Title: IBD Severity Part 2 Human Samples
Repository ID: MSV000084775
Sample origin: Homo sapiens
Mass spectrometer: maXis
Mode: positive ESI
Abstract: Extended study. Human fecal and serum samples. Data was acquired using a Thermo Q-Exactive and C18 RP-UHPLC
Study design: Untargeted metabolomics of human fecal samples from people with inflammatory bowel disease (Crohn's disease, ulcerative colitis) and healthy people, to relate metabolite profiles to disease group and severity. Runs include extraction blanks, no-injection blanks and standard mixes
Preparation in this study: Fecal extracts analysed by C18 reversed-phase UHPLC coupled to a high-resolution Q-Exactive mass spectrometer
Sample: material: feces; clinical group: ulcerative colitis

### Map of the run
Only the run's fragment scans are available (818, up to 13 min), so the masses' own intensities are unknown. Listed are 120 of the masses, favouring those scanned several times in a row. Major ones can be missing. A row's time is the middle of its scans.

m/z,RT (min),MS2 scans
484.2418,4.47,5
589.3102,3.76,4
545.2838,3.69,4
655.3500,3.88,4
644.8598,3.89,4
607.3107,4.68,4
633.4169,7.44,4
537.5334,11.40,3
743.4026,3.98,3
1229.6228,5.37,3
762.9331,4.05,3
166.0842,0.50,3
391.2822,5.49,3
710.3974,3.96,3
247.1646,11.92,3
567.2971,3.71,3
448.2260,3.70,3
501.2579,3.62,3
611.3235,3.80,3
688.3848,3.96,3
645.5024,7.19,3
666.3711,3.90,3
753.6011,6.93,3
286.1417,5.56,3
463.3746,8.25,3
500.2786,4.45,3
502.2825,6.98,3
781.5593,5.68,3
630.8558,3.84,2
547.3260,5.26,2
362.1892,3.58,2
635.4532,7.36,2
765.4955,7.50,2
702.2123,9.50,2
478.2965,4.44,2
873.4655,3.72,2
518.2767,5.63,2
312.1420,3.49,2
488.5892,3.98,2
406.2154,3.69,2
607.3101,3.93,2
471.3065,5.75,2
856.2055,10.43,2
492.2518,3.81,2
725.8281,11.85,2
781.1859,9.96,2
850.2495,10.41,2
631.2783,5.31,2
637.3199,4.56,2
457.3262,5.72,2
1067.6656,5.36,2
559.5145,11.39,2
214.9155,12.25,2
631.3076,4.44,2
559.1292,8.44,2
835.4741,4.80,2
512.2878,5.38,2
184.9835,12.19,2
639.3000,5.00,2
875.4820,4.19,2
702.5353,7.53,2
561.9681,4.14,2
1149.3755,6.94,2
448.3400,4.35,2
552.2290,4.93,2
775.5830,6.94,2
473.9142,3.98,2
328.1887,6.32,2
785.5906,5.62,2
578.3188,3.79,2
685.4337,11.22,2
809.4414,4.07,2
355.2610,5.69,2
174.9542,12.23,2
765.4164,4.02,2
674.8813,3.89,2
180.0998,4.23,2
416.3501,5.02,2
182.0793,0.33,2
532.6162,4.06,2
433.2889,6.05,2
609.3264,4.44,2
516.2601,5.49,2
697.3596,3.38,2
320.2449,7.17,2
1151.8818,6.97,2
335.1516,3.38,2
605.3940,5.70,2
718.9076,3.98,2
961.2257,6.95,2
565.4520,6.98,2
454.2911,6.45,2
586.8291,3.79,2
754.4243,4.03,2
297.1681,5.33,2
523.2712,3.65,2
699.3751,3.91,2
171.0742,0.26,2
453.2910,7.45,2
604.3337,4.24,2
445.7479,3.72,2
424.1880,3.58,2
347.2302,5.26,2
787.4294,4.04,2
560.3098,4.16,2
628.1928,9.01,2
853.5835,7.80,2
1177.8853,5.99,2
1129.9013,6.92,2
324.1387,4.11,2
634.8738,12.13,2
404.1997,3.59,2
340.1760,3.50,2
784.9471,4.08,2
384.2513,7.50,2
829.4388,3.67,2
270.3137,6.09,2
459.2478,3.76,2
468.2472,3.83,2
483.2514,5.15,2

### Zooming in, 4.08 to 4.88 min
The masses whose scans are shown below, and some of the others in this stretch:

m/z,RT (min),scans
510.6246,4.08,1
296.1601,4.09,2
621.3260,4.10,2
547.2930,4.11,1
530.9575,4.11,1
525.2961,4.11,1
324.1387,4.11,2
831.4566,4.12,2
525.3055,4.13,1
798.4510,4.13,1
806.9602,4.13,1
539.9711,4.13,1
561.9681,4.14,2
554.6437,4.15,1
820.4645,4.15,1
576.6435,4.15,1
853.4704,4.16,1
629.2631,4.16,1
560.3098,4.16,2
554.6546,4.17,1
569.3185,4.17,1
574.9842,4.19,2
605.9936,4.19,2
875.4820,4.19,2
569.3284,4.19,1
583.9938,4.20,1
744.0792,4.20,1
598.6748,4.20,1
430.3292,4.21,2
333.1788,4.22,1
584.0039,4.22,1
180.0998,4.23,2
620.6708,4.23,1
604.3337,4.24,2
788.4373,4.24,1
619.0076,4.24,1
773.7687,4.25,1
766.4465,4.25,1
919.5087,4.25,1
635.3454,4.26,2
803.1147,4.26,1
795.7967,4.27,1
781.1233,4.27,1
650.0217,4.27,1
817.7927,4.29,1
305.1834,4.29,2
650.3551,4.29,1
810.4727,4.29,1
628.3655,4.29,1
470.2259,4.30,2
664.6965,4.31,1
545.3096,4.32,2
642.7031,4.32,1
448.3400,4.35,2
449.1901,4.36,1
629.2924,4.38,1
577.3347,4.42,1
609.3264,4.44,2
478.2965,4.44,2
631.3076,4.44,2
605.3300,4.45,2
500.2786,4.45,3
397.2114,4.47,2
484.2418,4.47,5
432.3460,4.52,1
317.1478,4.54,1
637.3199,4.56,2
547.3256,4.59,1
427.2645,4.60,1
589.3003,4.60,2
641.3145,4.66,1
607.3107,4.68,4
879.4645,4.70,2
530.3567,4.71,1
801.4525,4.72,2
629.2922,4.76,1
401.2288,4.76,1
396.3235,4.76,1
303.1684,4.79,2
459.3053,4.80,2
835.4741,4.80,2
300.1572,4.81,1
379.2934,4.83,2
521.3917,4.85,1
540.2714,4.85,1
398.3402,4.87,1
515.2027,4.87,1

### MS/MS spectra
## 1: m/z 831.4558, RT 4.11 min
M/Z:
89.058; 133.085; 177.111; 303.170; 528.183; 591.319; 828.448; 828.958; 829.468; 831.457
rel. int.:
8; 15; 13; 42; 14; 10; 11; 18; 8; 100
Low-mass fragments fit 133.085 C6H13O3+, 89.058 C4H9O2+.

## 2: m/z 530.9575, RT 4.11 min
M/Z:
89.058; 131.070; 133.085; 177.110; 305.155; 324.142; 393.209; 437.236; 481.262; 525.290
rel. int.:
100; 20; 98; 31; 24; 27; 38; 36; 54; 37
Low-mass fragments fit 131.070 C6H11O3+, 89.058 C4H9O2+.

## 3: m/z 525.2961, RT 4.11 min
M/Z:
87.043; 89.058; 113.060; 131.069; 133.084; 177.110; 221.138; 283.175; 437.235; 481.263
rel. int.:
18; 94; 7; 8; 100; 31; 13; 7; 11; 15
Low-mass fragments fit 113.060 C6H9O2+, 89.058 C4H9O2+, 87.043 C4H7O2+.

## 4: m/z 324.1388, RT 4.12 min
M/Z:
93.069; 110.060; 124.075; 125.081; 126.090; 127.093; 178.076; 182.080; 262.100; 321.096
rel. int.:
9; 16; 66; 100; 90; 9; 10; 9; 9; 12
Low-mass fragments fit 93.069 C7H9+.

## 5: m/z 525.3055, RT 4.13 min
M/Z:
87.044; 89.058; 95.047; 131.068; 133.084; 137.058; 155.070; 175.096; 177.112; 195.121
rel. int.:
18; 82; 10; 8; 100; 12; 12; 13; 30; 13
Low-mass fragments fit 89.058 C4H9O2+, 87.044 C4H7O2+.

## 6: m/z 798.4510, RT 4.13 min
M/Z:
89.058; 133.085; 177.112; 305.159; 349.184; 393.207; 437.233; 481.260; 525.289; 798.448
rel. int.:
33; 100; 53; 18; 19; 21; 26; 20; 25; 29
Low-mass fragments fit 89.058 C4H9O2+.

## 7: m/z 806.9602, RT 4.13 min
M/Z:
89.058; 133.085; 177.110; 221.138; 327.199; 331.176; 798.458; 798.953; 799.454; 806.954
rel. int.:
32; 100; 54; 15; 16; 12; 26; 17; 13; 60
Low-mass fragments fit 89.058 C4H9O2+.

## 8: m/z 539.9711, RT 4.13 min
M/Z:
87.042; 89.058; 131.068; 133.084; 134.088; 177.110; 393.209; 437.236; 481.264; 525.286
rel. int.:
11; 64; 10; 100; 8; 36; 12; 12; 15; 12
Low-mass fragments fit 89.058 C4H9O2+, 87.042 C4H7O2+.

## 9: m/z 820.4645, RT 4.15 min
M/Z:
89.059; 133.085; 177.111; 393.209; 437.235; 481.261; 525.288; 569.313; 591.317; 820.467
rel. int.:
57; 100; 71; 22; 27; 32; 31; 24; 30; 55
Best ion formula, uncertain: C40H70NO16+. Estimated probability 0.52.
Fragment ions:
- 89.059 = C4H9O2+
- 133.085 = C6H13O3+
- 177.111 = C8H17O4+
- 393.209 = C18H33O9+
- 437.235 = C20H37O10+
- 481.261 = C22H41O11+
- 569.313 = C26H49O13+
- 591.317 = C25H51O15+
- 820.467 = C40H70NO16+ precursor

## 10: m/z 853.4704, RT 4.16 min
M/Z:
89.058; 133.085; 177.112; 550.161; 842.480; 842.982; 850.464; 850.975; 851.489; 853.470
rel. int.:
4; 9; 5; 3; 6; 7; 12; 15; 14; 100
Low-mass fragments fit 89.058 C4H9O2+.

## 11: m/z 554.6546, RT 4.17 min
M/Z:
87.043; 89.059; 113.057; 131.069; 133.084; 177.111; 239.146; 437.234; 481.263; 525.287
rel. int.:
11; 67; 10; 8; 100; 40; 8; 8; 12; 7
Low-mass fragments fit 89.059 C4H9O2+, 87.043 C4H7O2+.

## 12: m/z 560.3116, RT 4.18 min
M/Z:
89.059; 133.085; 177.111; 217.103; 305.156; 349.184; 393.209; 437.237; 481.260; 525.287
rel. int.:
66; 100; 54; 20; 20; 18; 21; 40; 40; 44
Low-mass fragments fit 89.059 C4H9O2+.

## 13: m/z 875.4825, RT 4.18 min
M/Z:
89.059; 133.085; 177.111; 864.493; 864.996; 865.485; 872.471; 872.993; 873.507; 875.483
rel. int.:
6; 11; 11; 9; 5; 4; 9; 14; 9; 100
Low-mass fragments fit 89.059 C4H9O2+.

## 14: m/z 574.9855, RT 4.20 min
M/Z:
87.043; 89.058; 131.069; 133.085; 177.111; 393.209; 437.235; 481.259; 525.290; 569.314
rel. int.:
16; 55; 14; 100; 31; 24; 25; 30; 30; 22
Low-mass fragments fit 89.058 C4H9O2+, 87.043 C4H7O2+.

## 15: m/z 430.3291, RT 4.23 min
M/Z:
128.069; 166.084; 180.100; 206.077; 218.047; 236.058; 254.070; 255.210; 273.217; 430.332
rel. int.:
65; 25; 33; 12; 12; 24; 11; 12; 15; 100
Tentative formulas, best first: C27H44NO3+, score 0.61. If right, neutral C27H43NO3, [M+H]+. Under C27H44NO3+: assigned product ions: 273.217 C19H29O+, 255.210 C19H27+, 180.100 C10H14NO2+, 166.084 C9H12NO2+, 128.069 C6H10NO2+.

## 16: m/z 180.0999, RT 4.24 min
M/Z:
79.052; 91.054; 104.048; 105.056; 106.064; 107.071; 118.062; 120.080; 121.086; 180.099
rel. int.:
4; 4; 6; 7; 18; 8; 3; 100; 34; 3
Likely formula C10H13NO2 ([M+H]+, ion C10H14NO2+). Estimated probability 0.78. Likely class: Pyridines and derivatives.
Fragment ions:
- 104.048 = C7H6N+ (loss of C3H8O2)
- 106.064 = C7H8N+ (loss of C3H6O2)
- 120.080 = C8H10N+ (loss of C2H4O2)
- 180.099 = C10H14NO2+ precursor

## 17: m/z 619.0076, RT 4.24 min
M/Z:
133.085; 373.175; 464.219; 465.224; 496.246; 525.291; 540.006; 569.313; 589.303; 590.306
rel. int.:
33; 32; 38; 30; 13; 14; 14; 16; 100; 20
Not annotated.

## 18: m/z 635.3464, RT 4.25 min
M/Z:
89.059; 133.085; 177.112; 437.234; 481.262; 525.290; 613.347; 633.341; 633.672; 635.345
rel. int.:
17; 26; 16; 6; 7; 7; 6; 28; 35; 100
Low-mass fragments fit 89.059 C4H9O2+.

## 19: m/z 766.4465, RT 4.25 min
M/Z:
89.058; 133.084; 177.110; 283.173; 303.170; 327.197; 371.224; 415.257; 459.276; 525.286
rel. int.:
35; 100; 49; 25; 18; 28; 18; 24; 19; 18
Low-mass fragments fit 89.058 C4H9O2+.

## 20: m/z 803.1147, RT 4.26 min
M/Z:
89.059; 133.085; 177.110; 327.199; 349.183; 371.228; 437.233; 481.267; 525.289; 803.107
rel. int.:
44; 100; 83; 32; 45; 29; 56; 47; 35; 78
Low-mass fragments fit 89.059 C4H9O2+.

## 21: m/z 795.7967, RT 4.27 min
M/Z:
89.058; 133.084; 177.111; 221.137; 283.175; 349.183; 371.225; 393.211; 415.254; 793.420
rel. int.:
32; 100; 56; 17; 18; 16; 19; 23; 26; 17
Low-mass fragments fit 89.058 C4H9O2+.

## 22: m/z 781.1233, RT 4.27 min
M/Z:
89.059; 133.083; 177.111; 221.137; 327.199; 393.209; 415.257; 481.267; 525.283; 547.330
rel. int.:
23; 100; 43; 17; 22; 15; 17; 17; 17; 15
Low-mass fragments fit 89.059 C4H9O2+.

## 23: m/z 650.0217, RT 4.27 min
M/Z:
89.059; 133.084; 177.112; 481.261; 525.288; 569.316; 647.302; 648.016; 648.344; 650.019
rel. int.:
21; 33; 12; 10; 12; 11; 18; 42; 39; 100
Low-mass fragments fit 89.059 C4H9O2+.

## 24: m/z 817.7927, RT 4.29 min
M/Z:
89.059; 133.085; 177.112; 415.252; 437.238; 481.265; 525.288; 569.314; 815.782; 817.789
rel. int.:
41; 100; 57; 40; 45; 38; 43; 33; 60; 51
Low-mass fragments fit 89.059 C4H9O2+.

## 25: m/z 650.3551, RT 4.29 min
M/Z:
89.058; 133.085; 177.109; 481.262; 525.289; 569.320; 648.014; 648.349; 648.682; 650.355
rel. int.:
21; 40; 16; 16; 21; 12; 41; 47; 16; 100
Low-mass fragments fit 89.058 C4H9O2+.

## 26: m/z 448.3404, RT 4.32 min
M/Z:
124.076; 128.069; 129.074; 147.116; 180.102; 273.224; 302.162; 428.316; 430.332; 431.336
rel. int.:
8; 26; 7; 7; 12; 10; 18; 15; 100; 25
Composition C27H46NO4+; not identified further. A better scan would help confirm this.

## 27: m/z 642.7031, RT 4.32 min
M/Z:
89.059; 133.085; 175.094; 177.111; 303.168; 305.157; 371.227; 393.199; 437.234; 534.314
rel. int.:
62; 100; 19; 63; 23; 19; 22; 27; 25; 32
Low-mass fragments fit 89.059 C4H9O2+.

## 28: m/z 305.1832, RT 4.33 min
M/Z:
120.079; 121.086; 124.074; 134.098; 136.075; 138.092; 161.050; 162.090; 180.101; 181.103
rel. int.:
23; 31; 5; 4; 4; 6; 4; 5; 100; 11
Low-mass fragments fit 120.079 C8H10N+. Tentative formulas, best first: C17H25N2O3+, score 0.23.

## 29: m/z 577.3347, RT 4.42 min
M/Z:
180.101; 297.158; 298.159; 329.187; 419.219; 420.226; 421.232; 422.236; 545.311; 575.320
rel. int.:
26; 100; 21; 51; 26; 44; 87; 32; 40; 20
No confident match or formula.

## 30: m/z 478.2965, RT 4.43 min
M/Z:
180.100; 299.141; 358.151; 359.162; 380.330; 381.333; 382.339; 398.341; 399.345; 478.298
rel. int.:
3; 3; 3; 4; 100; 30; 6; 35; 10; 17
Best ion formula, uncertain: C27H44NO4S+. Estimated probability 0.63. Likely class: Steroids and steroid derivatives.
Fragment ions:
- 380.330 = C27H42N+ (loss of H2O4S)
- 478.298 = C27H44NO4S+ precursor

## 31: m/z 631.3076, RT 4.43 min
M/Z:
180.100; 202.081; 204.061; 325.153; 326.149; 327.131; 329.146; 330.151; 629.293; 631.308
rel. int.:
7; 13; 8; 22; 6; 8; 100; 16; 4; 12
Best ion formula, uncertain: C33H44N4NaO7+. Estimated probability 0.51.
Chance of each structure for C33H44N4O7 [M+Na]+:
- CCC1=C(C)C(Cc2[nH]c(Cc3[nH]c(CC4NC(=O)C(C)=C4CCO)c(C)c3CCC(=O)O)c(CCC(=O)O)c2C)NC1=O 0.25
- something else 0.75
Fragment ions:
- 180.100 = C10H14NO2+
- 631.308 = C33H44N4NaO7+ precursor

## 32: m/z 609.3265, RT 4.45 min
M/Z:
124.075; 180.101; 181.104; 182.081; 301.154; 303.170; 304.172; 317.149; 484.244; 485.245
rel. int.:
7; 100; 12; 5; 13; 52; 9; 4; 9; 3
Likely formula C33H44N4O7 ([M+H]+, ion C33H45N4O7+). Estimated probability 0.86. Likely class: Tetrapyrroles and derivatives.
Fragment ions:
- 124.075 = C7H10NO+
- 180.101 = C10H14NO2+
- 484.244 = C31H34NO4+

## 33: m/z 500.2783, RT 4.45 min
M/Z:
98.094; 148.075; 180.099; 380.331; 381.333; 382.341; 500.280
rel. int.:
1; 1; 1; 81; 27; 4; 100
Best ion formula, uncertain: C27H43NNaO4S+.

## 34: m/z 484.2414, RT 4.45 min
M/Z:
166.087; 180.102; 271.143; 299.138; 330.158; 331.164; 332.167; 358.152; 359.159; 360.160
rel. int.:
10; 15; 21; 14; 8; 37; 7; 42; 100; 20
Composition C26H34N3O6+; not identified further. Estimated probability 0.96. Likely class: Tetrapyrroles and derivatives. A better scan would help confirm this.
Fragment ions:
- 271.143 = C16H19N2O2+
- 299.138 = C17H19N2O3+
- 358.152 = C24H22O3+•

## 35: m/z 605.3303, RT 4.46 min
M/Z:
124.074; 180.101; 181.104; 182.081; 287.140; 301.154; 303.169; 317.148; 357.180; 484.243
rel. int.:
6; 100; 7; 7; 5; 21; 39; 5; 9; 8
Likely formula C34H44N4O6 ([M+H]+, ion C34H45N4O6+). Estimated probability 0.72. Likely class: Tetrapyrroles and derivatives. A better scan would help confirm this.
Chance of each structure for C34H44N4O6 [M+H]+:
- C=CC1=C(C)C(Cc2[nH]c(CC3N=C(CC4NC(=O)C(C)C4=CC)C(C)=C3CCC(=O)O)c(CCC(=O)OC)c2C)NC1=O 0.10
- something else 0.90
Fragment ions:
- 124.074 = C7H10NO+
- 180.101 = C10H14NO2+
- 182.081 = C9H12NO3+
- 287.140 = C21H19O+
- 303.169 = C17H23N2O3+
- 317.148 = C17H21N2O4+

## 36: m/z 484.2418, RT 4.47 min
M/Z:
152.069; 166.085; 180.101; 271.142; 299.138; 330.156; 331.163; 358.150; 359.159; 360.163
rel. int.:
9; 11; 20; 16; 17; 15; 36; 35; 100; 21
Composition C26H34N3O6+; not identified further. Estimated probability 0.92. Likely class: Tetrapyrroles and derivatives. A better scan would help confirm this.
Fragment ions:
- 152.069 = C8H10NO2+
- 166.085 = C9H12NO2+
- 180.101 = C10H14NO2+
- 271.142 = C16H19N2O2+
- 299.138 = C17H19N2O3+
- 331.163 = C18H23N2O4+
- 358.150 = C19H22N2O5+•

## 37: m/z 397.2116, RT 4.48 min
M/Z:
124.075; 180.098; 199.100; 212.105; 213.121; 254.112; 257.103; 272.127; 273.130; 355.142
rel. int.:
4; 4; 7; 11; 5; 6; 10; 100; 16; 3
Best ion formula, uncertain: C23H29N2O4+. Estimated probability 0.75.
Fragment ions:
- 212.105 = C14H14NO+
- 213.121 = C10H17N2O3+
- 272.127 = C16H18NO3+

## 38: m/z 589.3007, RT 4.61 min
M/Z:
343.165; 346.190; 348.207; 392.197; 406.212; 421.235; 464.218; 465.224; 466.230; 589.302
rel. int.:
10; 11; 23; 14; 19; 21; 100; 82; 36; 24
Likely formula C33H40N4O6 ([M+H]+, ion C33H41N4O6+). Estimated probability 0.87. Likely class: Tetrapyrroles and derivatives.
Chance of each structure for C33H40N4O6 [M+H]+:
- CC=C1C(=CC2=NC(=Cc3[nH]c(CC4NC(=O)C(CC)=C4C)c(C)c3CCC(=O)O)C(CCC(=O)O)=C2C)NC(=O)C1C (in silico) 0.13
- something else 0.87
Fragment ions:
- 343.165 = C24H23O2+
- 346.190 = C22H24N3O+
- 348.207 = C24H28O2+•
- 392.197 = C28H26NO+
- 464.218 = C31H30NO3+
- 465.224 = C28H33O6+
- 589.302 = C33H41N4O6+ precursor

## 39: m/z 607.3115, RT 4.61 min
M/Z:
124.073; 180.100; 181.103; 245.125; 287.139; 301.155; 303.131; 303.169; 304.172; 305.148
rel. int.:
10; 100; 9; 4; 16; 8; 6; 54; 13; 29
Best ion formula, uncertain: C33H43N4O7+. Estimated probability 0.82. Likely class: Tetrapyrroles and derivatives.
Fragment ions:
- 180.100 = C10H14NO2+
- 301.155 = C22H21O+
- 303.131 = C16H19N2O4+
- 303.169 = C17H23N2O3+
- 305.148 = C16H21N2O4+

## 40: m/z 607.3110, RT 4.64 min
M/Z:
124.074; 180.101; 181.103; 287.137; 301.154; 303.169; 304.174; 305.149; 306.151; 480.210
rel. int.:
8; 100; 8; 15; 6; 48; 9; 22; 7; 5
Best ion formula, uncertain: C33H43N4O7+. Estimated probability 0.82. Likely class: Tetrapyrroles and derivatives.
Fragment ions:
- 124.074 = C7H10NO+
- 180.101 = C10H14NO2+
- 287.137 = C16H19N2O3+
- 305.149 = C21H21O2+

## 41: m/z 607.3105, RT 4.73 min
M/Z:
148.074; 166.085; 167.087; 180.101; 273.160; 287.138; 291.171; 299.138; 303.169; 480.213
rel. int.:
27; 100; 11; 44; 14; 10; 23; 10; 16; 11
Best ion formula, uncertain: C33H43N4O7+. Estimated probability 0.88. Likely class: Tetrapyrroles and derivatives.
Fragment ions:
- 148.074 = C9H10NO+
- 166.085 = C9H12NO2+
- 180.101 = C10H14NO2+
- 273.160 = C21H21+
- 291.171 = C21H23O+
- 303.169 = C17H23N2O3+
- 480.213 = C31H30NO4+

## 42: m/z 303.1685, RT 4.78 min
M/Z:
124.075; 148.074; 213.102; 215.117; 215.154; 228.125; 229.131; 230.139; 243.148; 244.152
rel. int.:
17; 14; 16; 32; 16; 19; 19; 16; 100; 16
Tentatively CCC1=C(C)C(=O)NC1=Cc1[nH]c(C)c(CCC(=O)O)c1C or a related isomer (C17H22N2O3, [M+H]+). Estimated probability 0.51. Likely class: Tetrapyrroles and derivatives.
Chance of each structure for C17H22N2O3 [M+H]+:
- CCC1=C(C)C(=O)NC1=Cc1[nH]c(C)c(CCC(=O)O)c1C 0.10
- CCC1=C(CC)C(=Cc2[nH]cc(CCC(=O)O)c2C)NC1=O 0.04
- CCC1=C(C)C(=O)NC1=Cc1cc(C)c(CCCC(=O)O)[nH]1 0.03
- something else 0.83
Fragment ions:
- 124.075 = C7H10NO+
- 148.074 = C9H10NO+
- 215.117 = C13H15N2O+ (loss of C4H8O2)
- 215.154 = C14H19N2+ (loss of C3H4O3)
- 228.125 = C14H16N2O+•
- 229.131 = C14H17N2O+ (loss of C3H6O2)
- 230.139 = C14H18N2O+•
- 243.148 = C15H19N2O+ (loss of C2H4O2)

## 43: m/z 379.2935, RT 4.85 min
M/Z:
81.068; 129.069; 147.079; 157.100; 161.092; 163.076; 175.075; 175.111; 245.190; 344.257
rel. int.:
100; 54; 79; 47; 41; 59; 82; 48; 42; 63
Best ion formula, uncertain: C22H39N2O3+. A better scan would help confirm this. Estimated probability 0.72.
Fragment ions:
- 81.068 = C6H9+
- 129.069 = C10H9+
- 147.079 = C10H11O+
- 157.100 = C12H13+
- 175.075 = C11H11O2+
- 175.111 = C12H15O+
- 344.257 = C22H34NO2+ (loss of H2O + NH3)

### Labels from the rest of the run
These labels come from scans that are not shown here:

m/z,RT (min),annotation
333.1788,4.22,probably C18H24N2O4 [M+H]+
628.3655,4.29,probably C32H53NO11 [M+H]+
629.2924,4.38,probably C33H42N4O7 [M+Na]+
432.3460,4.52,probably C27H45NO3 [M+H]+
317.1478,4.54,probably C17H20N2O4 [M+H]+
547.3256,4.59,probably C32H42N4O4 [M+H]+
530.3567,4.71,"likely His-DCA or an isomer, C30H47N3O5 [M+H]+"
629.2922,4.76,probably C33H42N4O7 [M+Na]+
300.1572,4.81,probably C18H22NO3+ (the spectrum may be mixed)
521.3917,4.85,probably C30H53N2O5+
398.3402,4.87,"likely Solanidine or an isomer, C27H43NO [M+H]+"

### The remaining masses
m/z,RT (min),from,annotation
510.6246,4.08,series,"probably a PEG-type polymer or detergent, in a series 44.026 Da apart in neutral mass"
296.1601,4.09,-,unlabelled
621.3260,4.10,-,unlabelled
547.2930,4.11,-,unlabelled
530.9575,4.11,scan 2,unlabelled
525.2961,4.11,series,"probably a PEG-type polymer or detergent, in a series 44.026 Da apart in neutral mass"
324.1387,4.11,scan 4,unlabelled
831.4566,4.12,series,"probably a PEG-type polymer or detergent, in a series 44.026 Da apart in neutral mass"
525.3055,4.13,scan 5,unlabelled
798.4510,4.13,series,"probably a PEG-type polymer or detergent, in a series 44.026 Da apart in neutral mass"
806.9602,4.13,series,"probably a PEG-type polymer or detergent, in a series 44.026 Da apart in neutral mass"
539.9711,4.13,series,"probably a PEG-type polymer or detergent, in a series 44.026 Da apart in neutral mass"
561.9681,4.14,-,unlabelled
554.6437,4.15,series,"probably a PEG-type polymer or detergent, in a series 44.026 Da apart in neutral mass"
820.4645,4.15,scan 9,tentatively C40H70NO16+
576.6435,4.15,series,"probably a PEG-type polymer or detergent, in a series 44.026 Da apart in neutral mass"
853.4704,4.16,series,"probably a PEG-type polymer or detergent, in a series 44.026 Da apart in neutral mass"
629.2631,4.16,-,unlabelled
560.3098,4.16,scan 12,unlabelled
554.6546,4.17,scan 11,unlabelled
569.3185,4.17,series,"probably a PEG-type polymer or detergent, in a series 44.026 Da apart in neutral mass"
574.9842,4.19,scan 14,unlabelled
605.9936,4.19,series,"probably a PEG-type polymer or detergent, in a series 44.026 Da apart in neutral mass"
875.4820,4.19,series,"probably a PEG-type polymer or detergent, in a series 44.026 Da apart in neutral mass"
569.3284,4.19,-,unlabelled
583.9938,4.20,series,"probably a PEG-type polymer or detergent, in a series 44.026 Da apart in neutral mass"
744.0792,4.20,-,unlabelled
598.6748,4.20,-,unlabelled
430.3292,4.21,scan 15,unlabelled
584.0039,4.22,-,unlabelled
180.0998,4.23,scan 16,probably C10H13NO2 [M+H]+
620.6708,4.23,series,"probably a PEG-type polymer or detergent, in a series 44.026 Da apart in neutral mass"
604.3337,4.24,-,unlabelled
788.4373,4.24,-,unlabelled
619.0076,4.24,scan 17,unlabelled
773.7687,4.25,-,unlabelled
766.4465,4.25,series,"probably a PEG-type polymer or detergent, in a series 44.026 Da apart in neutral mass"
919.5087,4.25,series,"probably a PEG-type polymer or detergent, in a series 44.026 Da apart in neutral mass"
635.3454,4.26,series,"probably a PEG-type polymer or detergent, in a series 44.026 Da apart in neutral mass"
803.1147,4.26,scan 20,unlabelled
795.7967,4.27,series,"probably a PEG-type polymer or detergent, in a series 44.026 Da apart in neutral mass"
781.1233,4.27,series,"probably a PEG-type polymer or detergent, in a series 44.026 Da apart in neutral mass"
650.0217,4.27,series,"probably a PEG-type polymer or detergent, in a series 44.026 Da apart in neutral mass"
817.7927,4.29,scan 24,unlabelled
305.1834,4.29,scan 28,unlabelled
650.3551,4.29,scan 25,unlabelled
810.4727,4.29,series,"probably a PEG-type polymer or detergent, in a series 44.026 Da apart in neutral mass"
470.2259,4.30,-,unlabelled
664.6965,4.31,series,"probably a PEG-type polymer or detergent, in a series 44.026 Da apart in neutral mass"
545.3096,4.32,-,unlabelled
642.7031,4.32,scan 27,unlabelled
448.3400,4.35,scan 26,probably C27H46NO4+
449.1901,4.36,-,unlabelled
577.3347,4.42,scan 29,unlabelled
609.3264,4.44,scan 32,probably C33H44N4O7 [M+H]+
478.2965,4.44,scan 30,tentatively C27H44NO4S+
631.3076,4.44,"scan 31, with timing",probably [M+Na]+ of the molecule that gives 609.3264 (C33H44N4O7)
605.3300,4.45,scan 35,probably C34H44N4O6 [M+H]+
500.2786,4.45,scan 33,tentatively C27H43NNaO4S+
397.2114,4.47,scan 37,tentatively C23H29N2O4+
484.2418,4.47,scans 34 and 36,probably C26H34N3O6+
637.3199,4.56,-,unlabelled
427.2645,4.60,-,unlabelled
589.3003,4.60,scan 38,probably C33H40N4O6 [M+H]+
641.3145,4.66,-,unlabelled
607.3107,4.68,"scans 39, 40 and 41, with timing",probably [M+H]+ of the molecule that gives 629.2922 (C33H42N4O7)
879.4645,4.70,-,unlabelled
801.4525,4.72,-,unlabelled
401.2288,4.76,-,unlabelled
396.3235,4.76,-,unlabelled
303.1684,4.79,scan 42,"tentatively CCC1=C(C)C(=O)NC1=Cc1[nH]c(C)c(CCC(=O)O)c1C or an isomer, C17H22N2O3 [M+H]+"
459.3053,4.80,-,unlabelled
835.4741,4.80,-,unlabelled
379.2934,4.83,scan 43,tentatively C22H39N2O3+
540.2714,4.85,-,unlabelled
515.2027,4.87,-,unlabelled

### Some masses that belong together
- At 4.44 min, 2 masses probably come from one molecule, C33H44N4O7: 609.3264 [M+H]+ and 631.3076 [M+Na]+.
- At 4.76 min, 2 masses probably come from one molecule, C33H42N4O7: 629.2922 [M+Na]+ and 607.3107 [M+H]+.